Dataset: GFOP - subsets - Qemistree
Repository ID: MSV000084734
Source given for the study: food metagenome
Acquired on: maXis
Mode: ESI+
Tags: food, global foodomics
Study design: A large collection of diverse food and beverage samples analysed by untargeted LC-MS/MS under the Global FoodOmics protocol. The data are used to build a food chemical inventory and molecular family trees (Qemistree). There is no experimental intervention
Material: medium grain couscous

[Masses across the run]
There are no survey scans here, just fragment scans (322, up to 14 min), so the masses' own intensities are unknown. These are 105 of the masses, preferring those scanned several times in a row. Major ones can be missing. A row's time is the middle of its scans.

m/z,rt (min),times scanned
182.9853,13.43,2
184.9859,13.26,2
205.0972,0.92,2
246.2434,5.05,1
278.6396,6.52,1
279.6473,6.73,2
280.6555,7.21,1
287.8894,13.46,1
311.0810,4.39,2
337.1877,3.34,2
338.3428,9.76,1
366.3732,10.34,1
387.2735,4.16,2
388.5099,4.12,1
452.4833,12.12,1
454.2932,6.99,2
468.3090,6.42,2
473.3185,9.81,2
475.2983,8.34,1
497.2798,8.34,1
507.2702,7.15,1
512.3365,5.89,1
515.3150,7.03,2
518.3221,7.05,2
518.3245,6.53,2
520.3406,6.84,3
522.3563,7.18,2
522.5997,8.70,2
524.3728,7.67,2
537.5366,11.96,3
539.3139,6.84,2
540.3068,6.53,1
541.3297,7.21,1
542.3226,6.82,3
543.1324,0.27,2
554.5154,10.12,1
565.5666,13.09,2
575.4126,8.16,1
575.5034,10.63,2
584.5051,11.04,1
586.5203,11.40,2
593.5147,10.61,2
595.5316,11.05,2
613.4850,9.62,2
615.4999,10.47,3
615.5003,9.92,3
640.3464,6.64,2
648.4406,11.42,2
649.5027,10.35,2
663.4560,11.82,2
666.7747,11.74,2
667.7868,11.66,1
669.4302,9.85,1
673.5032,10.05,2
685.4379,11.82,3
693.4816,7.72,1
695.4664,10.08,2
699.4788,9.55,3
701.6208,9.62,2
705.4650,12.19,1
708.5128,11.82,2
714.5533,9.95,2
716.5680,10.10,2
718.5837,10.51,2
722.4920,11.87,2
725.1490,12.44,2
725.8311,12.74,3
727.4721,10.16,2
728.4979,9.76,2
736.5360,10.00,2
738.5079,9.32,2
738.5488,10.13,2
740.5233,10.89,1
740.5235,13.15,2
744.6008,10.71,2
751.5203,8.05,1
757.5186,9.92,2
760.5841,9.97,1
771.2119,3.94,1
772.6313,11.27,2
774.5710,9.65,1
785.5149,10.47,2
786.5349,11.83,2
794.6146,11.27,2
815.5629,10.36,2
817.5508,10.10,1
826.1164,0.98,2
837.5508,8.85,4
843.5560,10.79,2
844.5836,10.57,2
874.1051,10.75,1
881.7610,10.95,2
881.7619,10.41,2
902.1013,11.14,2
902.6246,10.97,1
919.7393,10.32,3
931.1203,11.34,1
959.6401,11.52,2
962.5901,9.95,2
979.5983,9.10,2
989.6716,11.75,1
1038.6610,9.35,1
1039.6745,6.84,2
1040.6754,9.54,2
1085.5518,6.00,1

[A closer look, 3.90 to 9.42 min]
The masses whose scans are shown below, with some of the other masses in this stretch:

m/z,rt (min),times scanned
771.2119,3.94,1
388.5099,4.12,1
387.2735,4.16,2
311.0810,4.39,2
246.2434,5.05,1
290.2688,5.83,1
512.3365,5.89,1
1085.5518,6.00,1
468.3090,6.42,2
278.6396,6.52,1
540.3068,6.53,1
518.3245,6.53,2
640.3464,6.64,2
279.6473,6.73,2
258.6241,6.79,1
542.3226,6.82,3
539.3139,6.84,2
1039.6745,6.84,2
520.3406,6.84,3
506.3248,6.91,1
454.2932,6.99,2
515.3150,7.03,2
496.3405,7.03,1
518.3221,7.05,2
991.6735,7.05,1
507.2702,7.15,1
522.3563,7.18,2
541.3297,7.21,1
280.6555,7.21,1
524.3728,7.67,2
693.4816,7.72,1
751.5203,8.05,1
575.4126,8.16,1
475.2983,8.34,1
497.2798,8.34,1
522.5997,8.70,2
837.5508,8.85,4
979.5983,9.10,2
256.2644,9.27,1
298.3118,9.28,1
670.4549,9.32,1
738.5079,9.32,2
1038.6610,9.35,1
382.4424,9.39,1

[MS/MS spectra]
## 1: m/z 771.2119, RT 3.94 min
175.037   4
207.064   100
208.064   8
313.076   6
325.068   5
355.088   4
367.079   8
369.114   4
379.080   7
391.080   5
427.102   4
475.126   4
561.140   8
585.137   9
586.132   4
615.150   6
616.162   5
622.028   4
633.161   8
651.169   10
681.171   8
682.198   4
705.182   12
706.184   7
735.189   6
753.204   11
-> Composition C37H39O18+; not identified further. A better scan would help confirm this.

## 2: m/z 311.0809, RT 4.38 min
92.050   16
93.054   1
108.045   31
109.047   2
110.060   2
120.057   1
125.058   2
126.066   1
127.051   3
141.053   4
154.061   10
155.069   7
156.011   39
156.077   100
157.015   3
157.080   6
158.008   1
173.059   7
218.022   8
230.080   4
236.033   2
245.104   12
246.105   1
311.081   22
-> Likely Sulfadimethoxine, COc1cc(NS(=O)(=O)c2ccc(N)cc2)nc(OC)n1 (C12H14N4O4S, [M+H]+).
Chance of each structure for C12H14N4O4S [M+H]+: Sulfadimethoxine, COc1cc(NS(=O)(=O)c2ccc(N)cc2)nc(OC)n1 0.79; sulphamoprine, COc1cc(OC)nc(NS(=O)(=O)c2ccc(N)cc2)n1 0.09; Sulfadoxine, COc1ncnc(NS(=O)(=O)c2ccc(N)cc2)c1OC 0.05; something else 0.07
Annotated peaks: 92.050 C6H6N+ (piece *c1ccc(N)cc1); 108.045 C6H6NO+; 154.061 C6H8N3O2+ (piece *Nc1cc(OC)nc(OC)n1); 156.011 C6H6NO2S+ (piece *S(=O)(=O)c1ccc(N)cc1); 156.077 C6H10N3O2+ (piece *Nc1cc(OC)nc(OC)n1); 245.104 C12H13N4O2+ (H2O2S lost); 311.081 precursor

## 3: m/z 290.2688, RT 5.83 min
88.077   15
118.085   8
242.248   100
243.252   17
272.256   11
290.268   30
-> Ion C16H36NO3+, likely [M+H]+ of C16H35NO3; structure open. A better scan would help confirm this.
Annotated peaks: 88.077 C4H10NO+; 242.248 C15H32NO+ (CH4O2 lost); 290.268 precursor

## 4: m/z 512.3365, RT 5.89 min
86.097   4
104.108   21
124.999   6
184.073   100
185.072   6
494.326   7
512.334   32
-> Tentatively the lipid LPC 16:0;O (C24H50NO8P, [M+H]+).
Annotated peaks: 104.108 C5H14NO+; 184.073 C5H15NO4P+; 494.326 C24H49NO7P+ (H2O lost); 512.334 precursor

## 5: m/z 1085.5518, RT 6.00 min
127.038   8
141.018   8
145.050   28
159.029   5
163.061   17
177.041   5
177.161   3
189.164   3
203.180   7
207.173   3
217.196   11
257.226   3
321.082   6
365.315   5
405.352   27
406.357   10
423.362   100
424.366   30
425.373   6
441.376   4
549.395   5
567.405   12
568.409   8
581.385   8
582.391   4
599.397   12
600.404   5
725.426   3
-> [M+H]+ of C54H84O22; a weak lead is CC1=C(O)C(=O)CC(OC2CC(C)(C)CC3C4=CCC5C6(C)CCC(OC7OC(C(=O)O)C(O)C(O)C7OC7OC(CO)C(O)C(O)C7OC7OC(CO)C(O)C(O)C7O)C(C)(CO)C6CCC5(C)C4(C)CCC23C)O1 or something close to it.
Annotated peaks: 127.038 C6H7O3+; 141.018 C6H5O4+; 145.050 C6H9O4+; 159.029 C6H7O5+; 163.061 C6H11O5+; 177.041 C6H9O6+; 203.180 C15H23+; 217.196 C16H25+; 321.082 C12H17O10+; 405.352 C30H45+; 423.362 C30H47O+; 441.376 C30H49O2+; 599.397 C36H55O7+

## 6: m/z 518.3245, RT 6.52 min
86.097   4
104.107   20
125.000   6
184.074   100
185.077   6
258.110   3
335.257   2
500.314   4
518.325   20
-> LPC 18:3, C26H48NO7P, [M+H]+; lysophosphatidylcholine by its class-specific fragments.
Annotated peaks: 104.107 C5H14NO+; 125.000 C2H6O4P+; 184.074 C5H15NO4P+; 518.325 precursor

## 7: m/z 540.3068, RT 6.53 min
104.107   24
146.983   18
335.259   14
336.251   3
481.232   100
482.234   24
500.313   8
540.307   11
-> Appears at about the same time as scan 6, and together they fit one molecule, C26H48NO7P, as [M+H]+ there and [M+Na]+ here. The ion is then C26H48NNaO7P+.
Annotated peaks: 104.107 C5H14NO+; 335.259 C21H35O3+; 481.232 C23H39NaO7P+ (C3H9N lost); 540.307 precursor

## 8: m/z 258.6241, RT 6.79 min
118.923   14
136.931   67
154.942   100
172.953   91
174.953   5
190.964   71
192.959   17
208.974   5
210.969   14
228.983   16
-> Likely inorganic or metal-containing ion.

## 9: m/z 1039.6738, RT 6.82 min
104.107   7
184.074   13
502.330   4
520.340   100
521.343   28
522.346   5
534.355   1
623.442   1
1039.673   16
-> Best ion formula, uncertain: C52H101N2O14P2+. Much of the strong signal is not assigned to this ion.

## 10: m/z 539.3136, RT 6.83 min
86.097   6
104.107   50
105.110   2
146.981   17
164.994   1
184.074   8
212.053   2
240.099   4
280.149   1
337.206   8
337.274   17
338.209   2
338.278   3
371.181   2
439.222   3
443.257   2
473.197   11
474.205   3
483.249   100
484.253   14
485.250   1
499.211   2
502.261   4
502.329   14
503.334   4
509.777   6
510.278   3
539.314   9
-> Fragments with one fitting formula: 104.107 C5H14NO+, 86.097 C5H12N+. Often a marker: 104.107 (choline); isomers are possible. Formula: undetermined. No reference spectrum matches.

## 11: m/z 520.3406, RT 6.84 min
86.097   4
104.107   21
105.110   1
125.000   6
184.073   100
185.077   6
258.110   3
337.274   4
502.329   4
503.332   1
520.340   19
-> Fragments are those of a lysophosphatidylcholine. Mass fits LPC 18:2, C26H50NO7P, as [M+H]+.
Annotated peaks: 104.107 C5H14NO+; 125.000 C2H6O4P+; 184.073 C5H15NO4P+; 502.329 C26H49NO6P+ (H2O lost); 520.340 precursor

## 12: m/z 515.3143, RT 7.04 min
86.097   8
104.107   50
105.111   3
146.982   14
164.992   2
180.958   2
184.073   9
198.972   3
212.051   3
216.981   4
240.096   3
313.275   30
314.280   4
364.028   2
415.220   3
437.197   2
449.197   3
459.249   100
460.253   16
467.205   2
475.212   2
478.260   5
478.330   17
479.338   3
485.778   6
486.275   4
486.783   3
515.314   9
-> Fragments with one fitting formula: 104.107 C5H14NO+, 86.097 C5H12N+. Often a marker: 104.107 (choline); isomers are possible. Formula: undetermined. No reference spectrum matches.

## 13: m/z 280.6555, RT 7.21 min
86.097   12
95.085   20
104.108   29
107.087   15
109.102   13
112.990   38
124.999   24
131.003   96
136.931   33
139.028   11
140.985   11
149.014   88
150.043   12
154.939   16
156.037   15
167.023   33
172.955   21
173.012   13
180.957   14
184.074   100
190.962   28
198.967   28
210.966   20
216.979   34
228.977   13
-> Likely inorganic or metal-containing ion. A better scan would help confirm this.

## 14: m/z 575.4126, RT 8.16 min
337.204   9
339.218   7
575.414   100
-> Composition C29H60NaO9+; not identified further. This ion alone may not settle the call.

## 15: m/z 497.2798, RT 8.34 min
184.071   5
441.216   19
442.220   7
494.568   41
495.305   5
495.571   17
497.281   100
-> Composition C28H43NaO4P+; not identified further. This ion alone may not settle the call.

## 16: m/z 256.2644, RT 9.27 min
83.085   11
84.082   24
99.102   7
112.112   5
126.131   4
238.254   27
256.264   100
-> Ion C16H34NO+, likely [M+H]+ of C16H33NO; structure open. A better scan would help confirm this.
Annotated peaks: 84.082 C5H10N+; 112.112 C7H14N+; 238.254 C16H32N+ (H2O lost); 256.264 precursor

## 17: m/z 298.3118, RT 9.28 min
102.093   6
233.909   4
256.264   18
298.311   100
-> Best ion formula, uncertain: C19H40NO+.
Chance of each structure for C19H39NO [M+H]+: Hexadecanoic acid propylamide, CCCCCCCCCCCCCCCC(=O)NCCC 0.33; Palmitoylisopropylamide, CCCCCCCCCCCCCCCC(=O)NC(C)C 0.03; something else 0.64
Annotated peaks: 102.093 C5H12NO+; 256.264 C16H34NO+ (C3H6 lost); 298.311 precursor

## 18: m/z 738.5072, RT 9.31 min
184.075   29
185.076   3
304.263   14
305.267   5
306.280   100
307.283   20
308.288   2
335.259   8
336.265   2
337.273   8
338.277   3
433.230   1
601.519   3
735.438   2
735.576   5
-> Ion C41H73NO8P+, likely [M+H]+ of C41H72NO8P; structure open.
Chance of each structure for C41H72NO8P [M+H]+: CCC=CCC=CCC=CCCCCCCCC(=O)OCC(O)COP(=O)(O)OCCNC(=O)CCCCCCCC=CCC=CCCCCC 0.50; something else 0.50
Annotated peaks: 184.075 C5H15NO4P+; 304.263 C20H34NO+; 306.280 C20H36NO+; 335.259 C21H35O3+

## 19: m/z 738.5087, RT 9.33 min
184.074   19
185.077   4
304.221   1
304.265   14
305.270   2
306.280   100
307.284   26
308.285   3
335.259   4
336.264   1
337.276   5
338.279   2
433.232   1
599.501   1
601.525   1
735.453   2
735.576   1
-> [M+H]+ of C41H72NO8P; a weak lead is CCC=CCC=CCC=CCCCCCCCC(=O)OCC(O)COP(=O)(O)OCCNC(=O)CCCCCCCC=CCC=CCCCCC or something close to it.
Annotated peaks: 184.074 C5H15NO4P+; 304.265 C20H34NO+; 306.280 C20H36NO+; 335.259 C21H35O3+

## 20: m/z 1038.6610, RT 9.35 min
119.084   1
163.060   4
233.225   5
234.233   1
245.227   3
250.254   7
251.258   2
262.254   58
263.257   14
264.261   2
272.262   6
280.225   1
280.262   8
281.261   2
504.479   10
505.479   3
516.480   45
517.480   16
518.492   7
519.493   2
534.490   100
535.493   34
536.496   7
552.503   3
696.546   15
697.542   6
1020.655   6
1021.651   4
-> Ion C52H96NO19+, likely [M+H]+ of C52H95NO19; structure open. Much of the strong signal is not assigned to this ion.

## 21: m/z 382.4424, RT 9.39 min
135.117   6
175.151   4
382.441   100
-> Best ion formula, uncertain: C26H56N+. A better scan would help confirm this.

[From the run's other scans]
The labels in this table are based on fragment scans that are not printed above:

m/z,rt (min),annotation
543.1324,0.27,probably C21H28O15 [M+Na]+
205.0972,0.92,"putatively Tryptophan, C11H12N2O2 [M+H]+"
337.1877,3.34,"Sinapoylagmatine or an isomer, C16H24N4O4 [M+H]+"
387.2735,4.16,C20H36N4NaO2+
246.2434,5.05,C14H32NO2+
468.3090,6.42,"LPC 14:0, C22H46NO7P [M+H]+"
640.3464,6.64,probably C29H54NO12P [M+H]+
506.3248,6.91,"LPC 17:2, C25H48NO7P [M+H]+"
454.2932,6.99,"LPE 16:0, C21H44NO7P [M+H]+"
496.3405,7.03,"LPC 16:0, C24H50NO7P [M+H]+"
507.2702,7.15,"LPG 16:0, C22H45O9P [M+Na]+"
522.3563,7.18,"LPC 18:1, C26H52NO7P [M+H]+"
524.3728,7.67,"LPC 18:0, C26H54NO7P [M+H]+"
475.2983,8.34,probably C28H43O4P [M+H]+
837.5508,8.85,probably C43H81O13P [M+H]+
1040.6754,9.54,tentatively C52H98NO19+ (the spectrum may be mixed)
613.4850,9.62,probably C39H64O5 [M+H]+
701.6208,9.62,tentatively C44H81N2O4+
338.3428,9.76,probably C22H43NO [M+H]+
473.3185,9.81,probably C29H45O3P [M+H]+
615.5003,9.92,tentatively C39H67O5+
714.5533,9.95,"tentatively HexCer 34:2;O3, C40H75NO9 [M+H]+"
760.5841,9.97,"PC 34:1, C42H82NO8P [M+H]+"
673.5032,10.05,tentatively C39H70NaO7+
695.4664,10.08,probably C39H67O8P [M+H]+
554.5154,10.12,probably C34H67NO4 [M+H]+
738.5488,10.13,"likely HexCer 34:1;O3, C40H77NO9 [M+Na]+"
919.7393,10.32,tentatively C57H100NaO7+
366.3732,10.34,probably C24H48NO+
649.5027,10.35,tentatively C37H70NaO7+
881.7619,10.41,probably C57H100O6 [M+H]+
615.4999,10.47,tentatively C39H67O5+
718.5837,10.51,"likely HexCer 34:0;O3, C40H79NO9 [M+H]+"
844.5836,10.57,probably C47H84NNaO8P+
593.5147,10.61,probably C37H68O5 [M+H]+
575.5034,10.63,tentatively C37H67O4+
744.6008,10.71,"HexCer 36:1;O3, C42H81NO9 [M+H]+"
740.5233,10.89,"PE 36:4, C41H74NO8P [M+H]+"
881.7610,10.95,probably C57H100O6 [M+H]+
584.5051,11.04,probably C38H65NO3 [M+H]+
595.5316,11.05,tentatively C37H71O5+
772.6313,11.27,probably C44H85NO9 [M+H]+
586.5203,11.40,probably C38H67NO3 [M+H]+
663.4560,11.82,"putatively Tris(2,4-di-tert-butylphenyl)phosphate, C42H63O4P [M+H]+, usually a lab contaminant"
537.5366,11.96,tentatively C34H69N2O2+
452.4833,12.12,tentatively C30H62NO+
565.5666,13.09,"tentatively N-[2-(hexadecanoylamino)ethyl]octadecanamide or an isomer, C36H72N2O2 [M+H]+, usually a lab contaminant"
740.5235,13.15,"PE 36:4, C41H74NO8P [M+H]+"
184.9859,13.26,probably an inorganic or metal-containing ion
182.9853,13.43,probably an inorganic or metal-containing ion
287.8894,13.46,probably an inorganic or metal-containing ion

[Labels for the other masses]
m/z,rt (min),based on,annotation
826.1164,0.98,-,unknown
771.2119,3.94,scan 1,probably C37H39O18+
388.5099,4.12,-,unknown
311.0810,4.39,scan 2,"likely Sulfadimethoxine, C12H14N4O4S [M+H]+, often an added standard"
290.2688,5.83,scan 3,probably C16H35NO3 [M+H]+
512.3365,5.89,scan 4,"tentatively LPC 16:0;O, C24H50NO8P [M+H]+"
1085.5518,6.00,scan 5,"tentatively CC1=C(O)C(=O)CC(OC2CC(C)(C)CC3C4=CCC5C6(C)CCC(OC7OC(C(=O)O)C(O)C(O)C7OC7OC(CO)C(O)C(O)C7OC7OC(CO)C(O)C(O)C7O)C(C)(CO)C6CCC5(C)C4(C)CCC23C)O1 or an isomer, C54H84O22 [M+H]+"
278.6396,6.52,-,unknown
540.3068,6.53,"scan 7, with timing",probably [M+Na]+ of the molecule that gives 518.3245 (LPC 18:3)
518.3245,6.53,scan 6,"LPC 18:3, C26H48NO7P [M+H]+"
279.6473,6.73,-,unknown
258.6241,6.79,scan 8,probably an inorganic or metal-containing ion
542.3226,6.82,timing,probably [M+Na]+ of the molecule that gives 520.3406 (LPC 18:2)
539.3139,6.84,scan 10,unknown
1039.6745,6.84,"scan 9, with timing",probably [2M+H]+ of the molecule that gives 520.3406 (LPC 18:2)
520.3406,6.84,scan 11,"LPC 18:2, C26H50NO7P [M+H]+"
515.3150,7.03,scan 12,unknown
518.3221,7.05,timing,probably [M+Na]+ of the molecule that gives 496.3405 (LPC 16:0)
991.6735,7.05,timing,probably [2M+H]+ of the molecule that gives 496.3405 (LPC 16:0)
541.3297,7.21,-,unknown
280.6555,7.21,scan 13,probably an inorganic or metal-containing ion
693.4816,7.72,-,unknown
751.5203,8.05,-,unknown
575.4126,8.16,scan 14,probably C29H60NaO9+
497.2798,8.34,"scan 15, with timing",probably [M+Na]+ of the molecule that gives 475.2983 (C28H43O4P)
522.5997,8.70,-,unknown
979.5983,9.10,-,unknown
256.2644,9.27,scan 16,probably C16H33NO [M+H]+
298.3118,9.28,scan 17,tentatively C19H40NO+
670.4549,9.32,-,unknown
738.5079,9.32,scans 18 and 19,"tentatively CCC=CCC=CCC=CCCCCCCCC(=O)OCC(O)COP(=O)(O)OCCNC(=O)CCCCCCCC=CCC=CCCCCC or an isomer, C41H72NO8P [M+H]+"
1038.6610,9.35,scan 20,probably C52H95NO19 [M+H]+ (the spectrum may be mixed)
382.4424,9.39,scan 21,tentatively C26H56N+
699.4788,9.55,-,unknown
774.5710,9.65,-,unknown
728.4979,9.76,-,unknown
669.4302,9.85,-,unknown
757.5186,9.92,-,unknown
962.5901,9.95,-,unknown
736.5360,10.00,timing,probably [M+Na]+ of the molecule that gives 714.5533 (tentatively HexCer 34:2;O3)
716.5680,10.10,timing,probably [M+H]+ of the molecule that gives 738.5488 (likely HexCer 34:1;O3)
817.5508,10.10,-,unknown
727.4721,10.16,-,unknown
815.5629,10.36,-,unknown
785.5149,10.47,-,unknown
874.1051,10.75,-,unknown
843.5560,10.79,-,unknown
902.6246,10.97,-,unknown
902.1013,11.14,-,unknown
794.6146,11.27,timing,probably [M+Na]+ of the molecule that gives 772.6313 (C44H85NO9)
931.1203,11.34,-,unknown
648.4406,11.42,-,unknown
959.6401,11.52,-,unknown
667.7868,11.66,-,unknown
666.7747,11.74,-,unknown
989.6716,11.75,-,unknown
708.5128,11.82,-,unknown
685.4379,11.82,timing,"probably [M+Na]+ of the molecule that gives 663.4560 (putatively Tris(2,4-di-tert-butylphenyl)phosphate), usually a lab contaminant"
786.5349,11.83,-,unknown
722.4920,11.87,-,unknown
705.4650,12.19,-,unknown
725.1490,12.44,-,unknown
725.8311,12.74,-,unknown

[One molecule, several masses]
- At 6.53 min, 2 masses probably come from one molecule, LPC 18:3 (C26H48NO7P): 518.3245 [M+H]+ and 540.3068 [M+Na]+.
- At 6.84 min, 3 masses probably come from one molecule, LPC 18:2 (C26H50NO7P): 520.3406 [M+H]+, 542.3226 [M+Na]+ and 1039.6745 [2M+H]+.
- At 7.03 min, 3 masses probably come from one molecule, LPC 16:0 (C24H50NO7P): 496.3405 [M+H]+, 518.3221 [M+Na]+ and 991.6735 [2M+H]+.
- At 8.34 min, 2 masses probably come from one molecule, C28H43O4P: 475.2983 [M+H]+ and 497.2798 [M+Na]+.
- At 9.95 min, 2 masses probably come from one molecule, tentatively HexCer 34:2;O3 (C40H75NO9): 714.5533 [M+H]+ and 736.5360 [M+Na]+.
- At 10.13 min, 2 masses probably come from one molecule, likely HexCer 34:1;O3 (C40H77NO9): 738.5488 [M+Na]+ and 716.5680 [M+H]+.
- At 11.27 min, 2 masses probably come from one molecule, C44H85NO9: 772.6313 [M+H]+ and 794.6146 [M+Na]+.
- At 11.82 min, 2 masses probably come from one molecule, putatively Tris(2,4-di-tert-butylphenyl)phosphate (C42H63O4P), usually a lab contaminant: 663.4560 [M+H]+ and 685.4379 [M+Na]+.